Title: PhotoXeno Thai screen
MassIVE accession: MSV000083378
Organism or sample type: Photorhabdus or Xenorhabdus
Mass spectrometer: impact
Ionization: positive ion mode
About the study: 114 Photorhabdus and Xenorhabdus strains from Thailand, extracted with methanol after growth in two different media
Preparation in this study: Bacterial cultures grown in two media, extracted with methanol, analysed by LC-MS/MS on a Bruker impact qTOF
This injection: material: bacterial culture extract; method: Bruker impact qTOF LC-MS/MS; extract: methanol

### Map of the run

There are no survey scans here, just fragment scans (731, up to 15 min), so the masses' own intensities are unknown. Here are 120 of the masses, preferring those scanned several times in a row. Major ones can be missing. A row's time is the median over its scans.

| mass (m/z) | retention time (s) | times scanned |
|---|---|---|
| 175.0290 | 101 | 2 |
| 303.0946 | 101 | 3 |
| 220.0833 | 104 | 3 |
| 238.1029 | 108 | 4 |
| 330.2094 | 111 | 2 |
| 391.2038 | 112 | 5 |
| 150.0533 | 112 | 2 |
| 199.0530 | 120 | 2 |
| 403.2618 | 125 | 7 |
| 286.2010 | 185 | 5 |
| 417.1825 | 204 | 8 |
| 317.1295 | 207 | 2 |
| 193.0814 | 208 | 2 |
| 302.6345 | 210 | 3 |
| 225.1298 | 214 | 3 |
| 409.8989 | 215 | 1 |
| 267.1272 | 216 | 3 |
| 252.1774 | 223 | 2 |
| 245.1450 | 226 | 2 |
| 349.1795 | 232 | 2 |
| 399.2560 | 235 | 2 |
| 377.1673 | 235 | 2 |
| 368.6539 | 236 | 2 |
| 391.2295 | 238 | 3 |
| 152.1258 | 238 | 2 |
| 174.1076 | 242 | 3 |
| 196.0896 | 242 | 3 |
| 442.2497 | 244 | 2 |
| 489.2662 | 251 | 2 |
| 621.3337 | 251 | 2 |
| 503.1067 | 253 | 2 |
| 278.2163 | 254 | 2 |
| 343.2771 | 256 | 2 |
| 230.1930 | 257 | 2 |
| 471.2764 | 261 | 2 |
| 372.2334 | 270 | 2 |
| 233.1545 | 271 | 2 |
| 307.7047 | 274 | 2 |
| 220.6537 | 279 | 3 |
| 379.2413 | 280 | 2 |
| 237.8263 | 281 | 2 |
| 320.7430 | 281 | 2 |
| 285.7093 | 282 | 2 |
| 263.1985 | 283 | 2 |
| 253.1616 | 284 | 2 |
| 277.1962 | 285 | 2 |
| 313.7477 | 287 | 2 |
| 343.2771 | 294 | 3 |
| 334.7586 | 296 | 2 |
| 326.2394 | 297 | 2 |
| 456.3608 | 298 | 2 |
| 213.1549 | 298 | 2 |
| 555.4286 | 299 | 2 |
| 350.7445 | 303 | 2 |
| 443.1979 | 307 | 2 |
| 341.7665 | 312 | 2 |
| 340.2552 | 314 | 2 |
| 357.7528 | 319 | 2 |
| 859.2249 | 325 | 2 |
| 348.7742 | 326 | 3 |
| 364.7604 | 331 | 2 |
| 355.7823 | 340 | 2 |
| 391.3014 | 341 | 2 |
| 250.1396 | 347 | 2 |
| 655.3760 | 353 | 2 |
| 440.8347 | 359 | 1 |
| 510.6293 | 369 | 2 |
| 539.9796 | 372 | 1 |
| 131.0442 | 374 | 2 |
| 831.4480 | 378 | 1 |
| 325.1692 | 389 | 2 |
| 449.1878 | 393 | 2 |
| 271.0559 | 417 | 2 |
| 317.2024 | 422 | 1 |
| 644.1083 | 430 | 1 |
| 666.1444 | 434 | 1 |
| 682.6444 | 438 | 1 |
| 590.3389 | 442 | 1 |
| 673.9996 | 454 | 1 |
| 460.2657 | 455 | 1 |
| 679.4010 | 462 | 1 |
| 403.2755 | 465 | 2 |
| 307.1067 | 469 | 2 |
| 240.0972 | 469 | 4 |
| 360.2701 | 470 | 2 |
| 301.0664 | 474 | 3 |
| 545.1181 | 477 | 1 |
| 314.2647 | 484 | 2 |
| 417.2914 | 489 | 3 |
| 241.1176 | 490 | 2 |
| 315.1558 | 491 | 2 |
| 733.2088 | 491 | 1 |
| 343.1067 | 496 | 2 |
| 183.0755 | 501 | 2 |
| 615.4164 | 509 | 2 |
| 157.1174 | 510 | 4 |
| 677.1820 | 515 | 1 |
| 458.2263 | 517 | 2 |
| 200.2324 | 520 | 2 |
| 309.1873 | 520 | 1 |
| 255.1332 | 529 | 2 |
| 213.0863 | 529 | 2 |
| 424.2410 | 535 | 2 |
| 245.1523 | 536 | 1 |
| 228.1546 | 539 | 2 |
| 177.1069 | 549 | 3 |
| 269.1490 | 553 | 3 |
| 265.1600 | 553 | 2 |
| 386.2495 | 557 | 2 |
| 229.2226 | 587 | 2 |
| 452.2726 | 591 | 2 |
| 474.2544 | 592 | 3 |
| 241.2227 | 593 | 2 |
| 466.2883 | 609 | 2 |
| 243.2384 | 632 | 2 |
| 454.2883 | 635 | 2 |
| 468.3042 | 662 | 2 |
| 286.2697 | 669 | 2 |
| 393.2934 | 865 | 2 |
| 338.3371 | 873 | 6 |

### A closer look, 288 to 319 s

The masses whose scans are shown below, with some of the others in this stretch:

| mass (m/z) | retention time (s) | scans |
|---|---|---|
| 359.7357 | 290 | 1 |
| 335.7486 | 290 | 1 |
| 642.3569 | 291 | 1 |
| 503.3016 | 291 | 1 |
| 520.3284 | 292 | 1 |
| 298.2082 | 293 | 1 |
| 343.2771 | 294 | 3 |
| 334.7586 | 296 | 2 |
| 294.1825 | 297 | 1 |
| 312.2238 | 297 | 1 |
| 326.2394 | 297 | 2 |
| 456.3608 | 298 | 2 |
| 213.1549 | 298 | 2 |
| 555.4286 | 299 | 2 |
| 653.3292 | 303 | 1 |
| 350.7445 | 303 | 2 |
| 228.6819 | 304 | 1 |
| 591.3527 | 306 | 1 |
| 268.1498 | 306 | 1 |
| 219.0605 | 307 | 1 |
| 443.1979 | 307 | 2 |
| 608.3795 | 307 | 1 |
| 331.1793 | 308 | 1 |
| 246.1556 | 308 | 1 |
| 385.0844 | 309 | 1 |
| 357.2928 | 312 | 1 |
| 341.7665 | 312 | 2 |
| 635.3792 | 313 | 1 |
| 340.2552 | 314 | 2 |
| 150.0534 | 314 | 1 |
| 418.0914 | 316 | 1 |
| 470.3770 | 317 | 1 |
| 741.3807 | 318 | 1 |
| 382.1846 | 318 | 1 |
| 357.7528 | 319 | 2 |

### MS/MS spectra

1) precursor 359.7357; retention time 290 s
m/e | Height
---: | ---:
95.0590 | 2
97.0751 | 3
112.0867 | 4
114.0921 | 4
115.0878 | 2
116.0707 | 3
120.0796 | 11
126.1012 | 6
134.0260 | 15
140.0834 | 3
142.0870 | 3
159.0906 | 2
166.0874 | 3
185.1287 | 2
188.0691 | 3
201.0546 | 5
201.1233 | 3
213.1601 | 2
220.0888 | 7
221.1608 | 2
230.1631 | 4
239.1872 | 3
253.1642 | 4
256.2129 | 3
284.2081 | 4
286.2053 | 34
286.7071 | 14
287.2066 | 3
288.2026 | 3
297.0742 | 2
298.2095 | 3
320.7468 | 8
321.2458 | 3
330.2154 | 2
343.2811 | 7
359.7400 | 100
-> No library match. No formula scored well. By mass alone: 142.0870 C7H12NO2+, 116.0707 C5H10NO2+.

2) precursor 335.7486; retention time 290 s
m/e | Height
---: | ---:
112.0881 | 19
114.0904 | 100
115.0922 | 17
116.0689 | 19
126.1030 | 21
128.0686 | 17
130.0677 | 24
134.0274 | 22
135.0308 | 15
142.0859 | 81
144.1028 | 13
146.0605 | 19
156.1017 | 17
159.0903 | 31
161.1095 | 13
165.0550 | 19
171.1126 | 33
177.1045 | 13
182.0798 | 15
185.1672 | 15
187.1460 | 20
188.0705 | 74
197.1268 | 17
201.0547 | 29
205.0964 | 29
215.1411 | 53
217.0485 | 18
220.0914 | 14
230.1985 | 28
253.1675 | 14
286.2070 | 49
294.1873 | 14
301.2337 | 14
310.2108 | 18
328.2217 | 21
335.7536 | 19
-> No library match. No formula scored well. By mass alone: 116.0689 C5H10NO2+.

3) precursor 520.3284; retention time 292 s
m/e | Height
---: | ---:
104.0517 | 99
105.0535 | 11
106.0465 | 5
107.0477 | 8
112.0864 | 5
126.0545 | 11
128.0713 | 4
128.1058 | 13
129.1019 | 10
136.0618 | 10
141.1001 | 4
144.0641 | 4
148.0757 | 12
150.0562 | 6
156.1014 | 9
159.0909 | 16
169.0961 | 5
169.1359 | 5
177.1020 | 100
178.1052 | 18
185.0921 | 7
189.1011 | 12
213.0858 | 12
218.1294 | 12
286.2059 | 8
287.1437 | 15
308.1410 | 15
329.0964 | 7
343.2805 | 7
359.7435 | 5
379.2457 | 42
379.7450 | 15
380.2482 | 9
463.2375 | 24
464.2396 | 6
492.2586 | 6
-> Tentative composition C22H50NO12+. This scan alone may not settle the call. Much of the strong signal is not assigned to this ion.

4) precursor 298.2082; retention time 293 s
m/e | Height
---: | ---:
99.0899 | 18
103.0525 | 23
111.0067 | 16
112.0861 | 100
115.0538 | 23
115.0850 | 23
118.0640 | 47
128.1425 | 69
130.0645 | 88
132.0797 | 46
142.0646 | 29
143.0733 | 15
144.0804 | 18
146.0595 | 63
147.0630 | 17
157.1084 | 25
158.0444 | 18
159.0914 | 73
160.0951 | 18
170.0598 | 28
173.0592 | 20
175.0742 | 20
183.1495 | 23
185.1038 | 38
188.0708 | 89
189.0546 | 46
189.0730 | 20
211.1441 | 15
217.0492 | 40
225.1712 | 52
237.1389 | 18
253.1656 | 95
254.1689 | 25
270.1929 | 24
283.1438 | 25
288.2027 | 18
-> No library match. No formula scored well. By mass alone: 128.1425 C8H18N+, 115.0850 C5H11N2O+, 99.0899 C5H11N2+.

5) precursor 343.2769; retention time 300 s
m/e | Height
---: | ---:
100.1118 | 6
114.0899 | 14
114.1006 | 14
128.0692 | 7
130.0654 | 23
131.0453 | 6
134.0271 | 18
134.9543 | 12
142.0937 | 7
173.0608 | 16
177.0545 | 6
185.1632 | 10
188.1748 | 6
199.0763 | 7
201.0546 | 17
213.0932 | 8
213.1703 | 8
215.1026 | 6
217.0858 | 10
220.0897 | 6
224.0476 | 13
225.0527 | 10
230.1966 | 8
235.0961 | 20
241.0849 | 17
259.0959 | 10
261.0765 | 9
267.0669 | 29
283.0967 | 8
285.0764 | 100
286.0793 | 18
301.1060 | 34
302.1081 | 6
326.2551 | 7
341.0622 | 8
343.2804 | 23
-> Tentative composition C16H35N6O2+. This scan alone may not settle the call. Much of the strong signal is not assigned to this ion.

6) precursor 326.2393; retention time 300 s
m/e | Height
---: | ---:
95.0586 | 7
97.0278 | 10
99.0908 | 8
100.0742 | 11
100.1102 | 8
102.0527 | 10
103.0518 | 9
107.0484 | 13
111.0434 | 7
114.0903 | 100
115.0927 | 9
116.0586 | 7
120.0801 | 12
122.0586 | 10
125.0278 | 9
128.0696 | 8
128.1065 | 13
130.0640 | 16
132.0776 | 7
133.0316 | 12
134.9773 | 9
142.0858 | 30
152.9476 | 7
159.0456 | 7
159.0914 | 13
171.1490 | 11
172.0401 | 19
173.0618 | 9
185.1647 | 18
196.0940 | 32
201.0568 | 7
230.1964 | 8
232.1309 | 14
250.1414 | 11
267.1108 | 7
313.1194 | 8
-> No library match. Candidate ion formulas, none certain: C17H32N3O3+ 0.09. By mass alone: 102.0527 C4H8NO2+, 100.1102 C6H14N+, 99.0908 C5H11N2+.

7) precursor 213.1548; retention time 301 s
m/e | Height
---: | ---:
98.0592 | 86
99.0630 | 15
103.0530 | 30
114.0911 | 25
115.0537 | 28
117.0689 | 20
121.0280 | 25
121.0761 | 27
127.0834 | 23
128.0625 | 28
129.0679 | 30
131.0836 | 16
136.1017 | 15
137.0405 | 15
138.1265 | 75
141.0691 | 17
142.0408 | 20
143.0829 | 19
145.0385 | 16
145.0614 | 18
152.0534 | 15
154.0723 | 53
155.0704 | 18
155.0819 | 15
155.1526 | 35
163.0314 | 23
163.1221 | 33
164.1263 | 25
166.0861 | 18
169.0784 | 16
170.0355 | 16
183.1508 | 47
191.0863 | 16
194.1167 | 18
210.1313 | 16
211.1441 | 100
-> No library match. No formula scored well.

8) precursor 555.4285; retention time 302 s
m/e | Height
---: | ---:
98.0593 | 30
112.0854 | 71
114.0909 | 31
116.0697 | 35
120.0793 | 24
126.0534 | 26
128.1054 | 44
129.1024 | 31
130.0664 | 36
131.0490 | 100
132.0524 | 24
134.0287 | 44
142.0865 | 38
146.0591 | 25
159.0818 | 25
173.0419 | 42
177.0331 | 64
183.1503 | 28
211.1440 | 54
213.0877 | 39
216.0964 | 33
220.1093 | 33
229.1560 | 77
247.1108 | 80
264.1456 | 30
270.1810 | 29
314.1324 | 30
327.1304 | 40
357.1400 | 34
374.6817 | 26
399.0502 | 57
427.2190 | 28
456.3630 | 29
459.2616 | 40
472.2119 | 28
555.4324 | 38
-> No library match. No formula scored well. By mass alone: 116.0697 C5H10NO2+.

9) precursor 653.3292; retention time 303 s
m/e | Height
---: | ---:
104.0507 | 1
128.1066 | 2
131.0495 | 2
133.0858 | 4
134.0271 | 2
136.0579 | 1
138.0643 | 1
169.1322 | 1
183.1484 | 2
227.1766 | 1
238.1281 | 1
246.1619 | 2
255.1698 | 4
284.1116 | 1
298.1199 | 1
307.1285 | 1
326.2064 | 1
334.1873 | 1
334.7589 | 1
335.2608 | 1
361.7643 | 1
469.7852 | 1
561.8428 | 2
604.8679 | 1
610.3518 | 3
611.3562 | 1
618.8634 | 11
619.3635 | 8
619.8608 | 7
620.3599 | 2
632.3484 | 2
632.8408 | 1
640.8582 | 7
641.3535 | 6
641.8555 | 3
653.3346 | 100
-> Tentative composition C28H54NaO15+. Another ion of the same compound would help confirm this.

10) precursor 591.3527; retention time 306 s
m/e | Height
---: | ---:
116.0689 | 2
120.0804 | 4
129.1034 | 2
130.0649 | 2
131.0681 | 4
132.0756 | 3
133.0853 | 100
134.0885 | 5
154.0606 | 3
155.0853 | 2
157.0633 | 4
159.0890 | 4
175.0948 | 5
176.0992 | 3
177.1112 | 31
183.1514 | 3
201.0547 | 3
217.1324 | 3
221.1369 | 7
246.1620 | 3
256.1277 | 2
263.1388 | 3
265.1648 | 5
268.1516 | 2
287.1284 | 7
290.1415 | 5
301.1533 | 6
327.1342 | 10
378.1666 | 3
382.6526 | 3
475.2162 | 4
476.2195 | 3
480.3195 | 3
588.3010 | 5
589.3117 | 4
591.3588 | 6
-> Likely HO-PEG13-OH, OCCOCCOCCOCCOCCOCCOCCOCCOCCOCCOCCOCCOCCO (C26H54O14, [M+H]+). Estimated probability 0.83. Likely class: Organooxygen compounds.
Chance of each structure for C26H54O14 [M+H]+:
- HO-PEG13-OH, OCCOCCOCCOCCOCCOCCOCCOCCOCCOCCOCCOCCOCCO (0.83)
- something else (0.17)
Peaks:
- 131.0681 = C6H11O3+
- 133.0853 = C6H13O3+
- 175.0948 = C8H15O4+
- 177.1112 = C8H17O4+
- 221.1369 = C10H21O5+
- 265.1648 = C12H25O6+
- 287.1284 = C17H19O4+
- 591.3588 = C26H55O14+ precursor

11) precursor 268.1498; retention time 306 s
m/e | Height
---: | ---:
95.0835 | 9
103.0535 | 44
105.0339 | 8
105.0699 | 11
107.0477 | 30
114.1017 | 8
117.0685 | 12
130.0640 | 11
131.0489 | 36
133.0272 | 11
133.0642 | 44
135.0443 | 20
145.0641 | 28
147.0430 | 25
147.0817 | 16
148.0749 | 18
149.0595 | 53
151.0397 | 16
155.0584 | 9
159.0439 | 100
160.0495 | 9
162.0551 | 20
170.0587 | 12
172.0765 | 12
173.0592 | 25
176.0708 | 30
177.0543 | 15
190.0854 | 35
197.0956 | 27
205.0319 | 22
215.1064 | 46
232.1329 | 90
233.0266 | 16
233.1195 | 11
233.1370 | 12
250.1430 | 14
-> Likely formula C14H21NO4 ([M+H]+, ion C14H22NO4+). This scan alone may not settle the call. Estimated probability 0.78.
Peaks:
- 95.0835 = C7H11+
- 103.0535 = C8H7+
- 105.0339 = C7H5O+
- 105.0699 = C8H9+
- 107.0477 = C7H7O+
- 117.0685 = C9H9+
- 130.0640 = C9H8N+
- 131.0489 = C9H7O+
- 133.0272 = C8H5O2+
- 133.0642 = C9H9O+
- 135.0443 = C8H7O2+
- 145.0641 = C10H9O+
- 147.0430 = C9H7O2+
- 148.0749 = C9H10NO+
- 149.0595 = C9H9O2+
- 151.0397 = C8H7O3+
- 170.0587 = C11H8NO+
- 172.0765 = C11H10NO+
- 173.0592 = C11H9O2+
- 190.0854 = C11H12NO2+
- 197.0956 = C14H13O+
- 215.1064 = C14H15O2+ loss of 2 H2O + NH3
- 232.1329 = C14H18NO2+ loss of 2 H2O
- 250.1430 = C14H20NO3+ loss of H2O

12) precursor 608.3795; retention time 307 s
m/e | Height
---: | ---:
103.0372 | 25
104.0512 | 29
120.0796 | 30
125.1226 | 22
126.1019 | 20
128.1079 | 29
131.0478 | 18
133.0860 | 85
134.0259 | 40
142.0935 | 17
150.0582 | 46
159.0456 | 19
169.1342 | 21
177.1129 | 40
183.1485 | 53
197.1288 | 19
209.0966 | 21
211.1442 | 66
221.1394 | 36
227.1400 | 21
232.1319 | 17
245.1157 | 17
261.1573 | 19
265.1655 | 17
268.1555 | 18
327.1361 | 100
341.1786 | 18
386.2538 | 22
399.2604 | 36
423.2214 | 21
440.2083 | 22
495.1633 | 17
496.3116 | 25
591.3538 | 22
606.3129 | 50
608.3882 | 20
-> Appears at about the same time as scan 10, and the two masses fit one molecule, C26H54O14, as [M+H]+ there and [M+NH4]+ here. So this ion is probably C26H58NO14+.

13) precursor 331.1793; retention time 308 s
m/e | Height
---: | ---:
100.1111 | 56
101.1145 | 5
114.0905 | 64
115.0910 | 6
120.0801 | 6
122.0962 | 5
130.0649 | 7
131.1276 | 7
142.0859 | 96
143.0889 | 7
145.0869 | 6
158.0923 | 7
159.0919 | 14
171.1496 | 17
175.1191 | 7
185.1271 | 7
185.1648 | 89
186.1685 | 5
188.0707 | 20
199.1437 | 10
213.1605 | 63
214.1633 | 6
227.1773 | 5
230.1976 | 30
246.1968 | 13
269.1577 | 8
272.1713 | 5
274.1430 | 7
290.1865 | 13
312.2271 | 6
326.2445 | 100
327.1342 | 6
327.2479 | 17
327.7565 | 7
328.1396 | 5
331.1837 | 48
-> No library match. No formula scored well. By mass alone: 131.1276 C5H15N4+, 122.0962 C8H12N+, 100.1111 C6H14N+.

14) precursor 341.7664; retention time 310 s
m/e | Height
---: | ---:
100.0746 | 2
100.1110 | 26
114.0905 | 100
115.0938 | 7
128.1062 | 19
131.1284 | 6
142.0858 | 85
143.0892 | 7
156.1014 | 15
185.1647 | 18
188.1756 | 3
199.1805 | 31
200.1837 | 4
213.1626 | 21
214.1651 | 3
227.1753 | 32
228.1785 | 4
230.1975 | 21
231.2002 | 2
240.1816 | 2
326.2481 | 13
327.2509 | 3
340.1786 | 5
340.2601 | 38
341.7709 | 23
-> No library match. No formula scored well. By mass alone: 131.1284 C5H15N4+, 100.1110 C6H14N+.

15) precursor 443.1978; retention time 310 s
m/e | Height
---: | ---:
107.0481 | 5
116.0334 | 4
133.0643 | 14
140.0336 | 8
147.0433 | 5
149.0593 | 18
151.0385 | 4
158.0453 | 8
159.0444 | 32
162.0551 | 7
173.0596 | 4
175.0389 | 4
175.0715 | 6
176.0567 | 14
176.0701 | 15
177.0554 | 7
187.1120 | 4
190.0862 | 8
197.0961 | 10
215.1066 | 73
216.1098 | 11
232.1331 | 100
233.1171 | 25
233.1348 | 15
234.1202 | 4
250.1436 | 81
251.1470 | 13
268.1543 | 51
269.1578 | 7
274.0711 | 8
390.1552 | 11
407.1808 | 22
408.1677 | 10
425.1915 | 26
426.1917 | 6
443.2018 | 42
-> Likely Amicoumacin B, CC(C)CC(NC(=O)C(O)C(O)C(N)CC(=O)O)C(O)Cc1cccc(O)c1C(=O)O (C20H30N2O9, [M+H]+). Estimated probability 0.74. Likely class: Carboxylic acids and derivatives.
Chance of each structure for C20H30N2O9 [M+H]+:
- Amicoumacin B, CC(C)CC(NC(=O)C(O)C(O)C(N)CC(=O)O)C(O)Cc1cccc(O)c1C(=O)O (0.74)
- something else (0.26)
Peaks:
- 107.0481 = C7H7O+
- 116.0334 = C4H6NO3+
- 133.0643 = C9H9O+
- 140.0336 = C6H6NO3+
- 147.0433 = C9H7O2+
- 149.0593 = C9H9O2+
- 151.0385 = C8H7O3+
- 158.0453 = C6H8NO4+
- 159.0444 = C10H7O2+
- 162.0551 = C9H8NO2+
- 173.0596 = C11H9O2+
- 175.0389 = C10H7O3+
- 175.0715 = C6H11N2O4+
- 176.0701 = C10H10NO2+
- 177.0554 = C10H9O3+
- 187.1120 = C13H15O+
- 190.0862 = C11H12NO2+
- 197.0961 = C14H13O+
- 215.1066 = C14H15O2+
- 232.1331 = C14H18NO2+
- 233.1171 = C14H17O3+
- 250.1436 = C14H20NO3+
- 268.1543 = C14H22NO4+
- 390.1552 = C20H24NO7+ loss of 2 H2O + NH3
- 407.1808 = C20H27N2O7+ loss of 2 H2O
- 408.1677 = C20H26NO8+ loss of H2O + NH3
- 425.1915 = C20H29N2O8+ loss of H2O
- 443.2018 = C20H31N2O9+ precursor

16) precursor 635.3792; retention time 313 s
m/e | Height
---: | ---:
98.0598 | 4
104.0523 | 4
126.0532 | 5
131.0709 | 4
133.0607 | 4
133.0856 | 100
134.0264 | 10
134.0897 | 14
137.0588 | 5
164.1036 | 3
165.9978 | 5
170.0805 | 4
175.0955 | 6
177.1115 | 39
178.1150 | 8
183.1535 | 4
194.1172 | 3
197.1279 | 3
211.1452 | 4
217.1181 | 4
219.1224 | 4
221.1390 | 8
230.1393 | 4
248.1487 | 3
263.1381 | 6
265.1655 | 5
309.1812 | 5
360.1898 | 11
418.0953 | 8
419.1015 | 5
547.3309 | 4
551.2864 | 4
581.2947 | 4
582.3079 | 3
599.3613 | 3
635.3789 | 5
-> Likely HO-PEG14-OH, OCCOCCOCCOCCOCCOCCOCCOCCOCCOCCOCCOCCOCCOCCO (C28H58O15, [M+H]+). This scan alone may not settle the call. Estimated probability 0.79.
Chance of each structure for C28H58O15 [M+H]+:
- HO-PEG14-OH, OCCOCCOCCOCCOCCOCCOCCOCCOCCOCCOCCOCCOCCOCCO (0.79)
- COC(COCCO)COCC(COCC(COCC(COCC(COCC(COCCO)OC)OC)OC)OC)OC (0.04)
- something else (0.17)
Peaks:
- 131.0709 = C6H11O3+
- 133.0856 = C6H13O3+
- 137.0588 = C8H9O2+
- 175.0955 = C8H15O4+
- 177.1115 = C8H17O4+
- 221.1390 = C10H21O5+
- 265.1655 = C12H25O6+
- 309.1812 = C21H25O2+
- 635.3789 = C28H59O15+ precursor

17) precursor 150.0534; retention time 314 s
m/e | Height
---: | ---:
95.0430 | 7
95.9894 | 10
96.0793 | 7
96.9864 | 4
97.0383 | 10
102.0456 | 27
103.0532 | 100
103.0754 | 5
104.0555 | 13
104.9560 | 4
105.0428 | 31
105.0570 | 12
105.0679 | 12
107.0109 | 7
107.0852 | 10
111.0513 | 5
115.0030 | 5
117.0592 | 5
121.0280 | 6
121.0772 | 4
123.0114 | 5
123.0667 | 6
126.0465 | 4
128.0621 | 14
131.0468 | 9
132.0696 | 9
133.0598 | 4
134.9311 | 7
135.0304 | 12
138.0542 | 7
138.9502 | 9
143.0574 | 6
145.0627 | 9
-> Likely formula C8H7NO2 ([M+H]+, ion C8H8NO2+).

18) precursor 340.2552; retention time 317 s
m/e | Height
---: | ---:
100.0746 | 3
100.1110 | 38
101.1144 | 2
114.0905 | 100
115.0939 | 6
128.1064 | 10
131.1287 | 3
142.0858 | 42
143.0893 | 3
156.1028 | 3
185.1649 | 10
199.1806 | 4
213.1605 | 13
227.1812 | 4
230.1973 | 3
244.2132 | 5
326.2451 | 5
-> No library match. Candidate ion formulas, none certain: C18H34N3O3+ 0.10. By mass alone: 100.1110 C6H14N+.

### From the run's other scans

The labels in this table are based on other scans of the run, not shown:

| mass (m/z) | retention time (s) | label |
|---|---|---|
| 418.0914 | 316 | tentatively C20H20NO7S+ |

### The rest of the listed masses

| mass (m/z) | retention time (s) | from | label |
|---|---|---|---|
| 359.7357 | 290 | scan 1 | not assigned |
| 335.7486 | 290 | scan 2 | not assigned |
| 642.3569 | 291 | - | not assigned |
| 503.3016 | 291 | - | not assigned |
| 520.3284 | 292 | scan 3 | tentatively C22H50NO12+ (the spectrum may be mixed) |
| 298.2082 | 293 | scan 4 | not assigned |
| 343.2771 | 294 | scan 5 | tentatively C16H35N6O2+ (the spectrum may be mixed) |
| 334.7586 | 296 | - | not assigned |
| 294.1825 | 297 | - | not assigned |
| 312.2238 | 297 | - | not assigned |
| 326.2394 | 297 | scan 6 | not assigned |
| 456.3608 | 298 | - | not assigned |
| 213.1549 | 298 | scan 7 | not assigned |
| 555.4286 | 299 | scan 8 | not assigned |
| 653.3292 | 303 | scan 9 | tentatively C28H54NaO15+ |
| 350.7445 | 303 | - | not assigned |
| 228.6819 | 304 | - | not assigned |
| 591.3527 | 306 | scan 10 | likely HO-PEG13-OH, C26H54O14 [M+H]+, usually a lab contaminant |
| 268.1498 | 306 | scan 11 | probably C14H21NO4 [M+H]+ |
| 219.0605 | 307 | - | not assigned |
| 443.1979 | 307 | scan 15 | likely Amicoumacin B, C20H30N2O9 [M+H]+ |
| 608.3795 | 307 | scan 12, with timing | probably [M+NH4]+ of the molecule that gives 591.3527 (likely HO-PEG13-OH), usually a lab contaminant |
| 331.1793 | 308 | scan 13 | not assigned |
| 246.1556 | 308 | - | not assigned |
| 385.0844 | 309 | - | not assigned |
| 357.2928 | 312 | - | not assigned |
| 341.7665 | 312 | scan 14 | not assigned |
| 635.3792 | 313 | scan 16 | likely HO-PEG14-OH, C28H58O15 [M+H]+, usually a lab contaminant |
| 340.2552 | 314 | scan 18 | not assigned |
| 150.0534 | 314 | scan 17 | probably C8H7NO2 [M+H]+ |
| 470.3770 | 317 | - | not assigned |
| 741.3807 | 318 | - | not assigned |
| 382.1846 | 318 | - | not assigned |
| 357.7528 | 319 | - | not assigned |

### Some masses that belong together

- At 306 s, 2 masses probably come from one molecule, likely HO-PEG13-OH (C26H54O14), usually a lab contaminant: 591.3527 [M+H]+ and 608.3795 [M+NH4]+.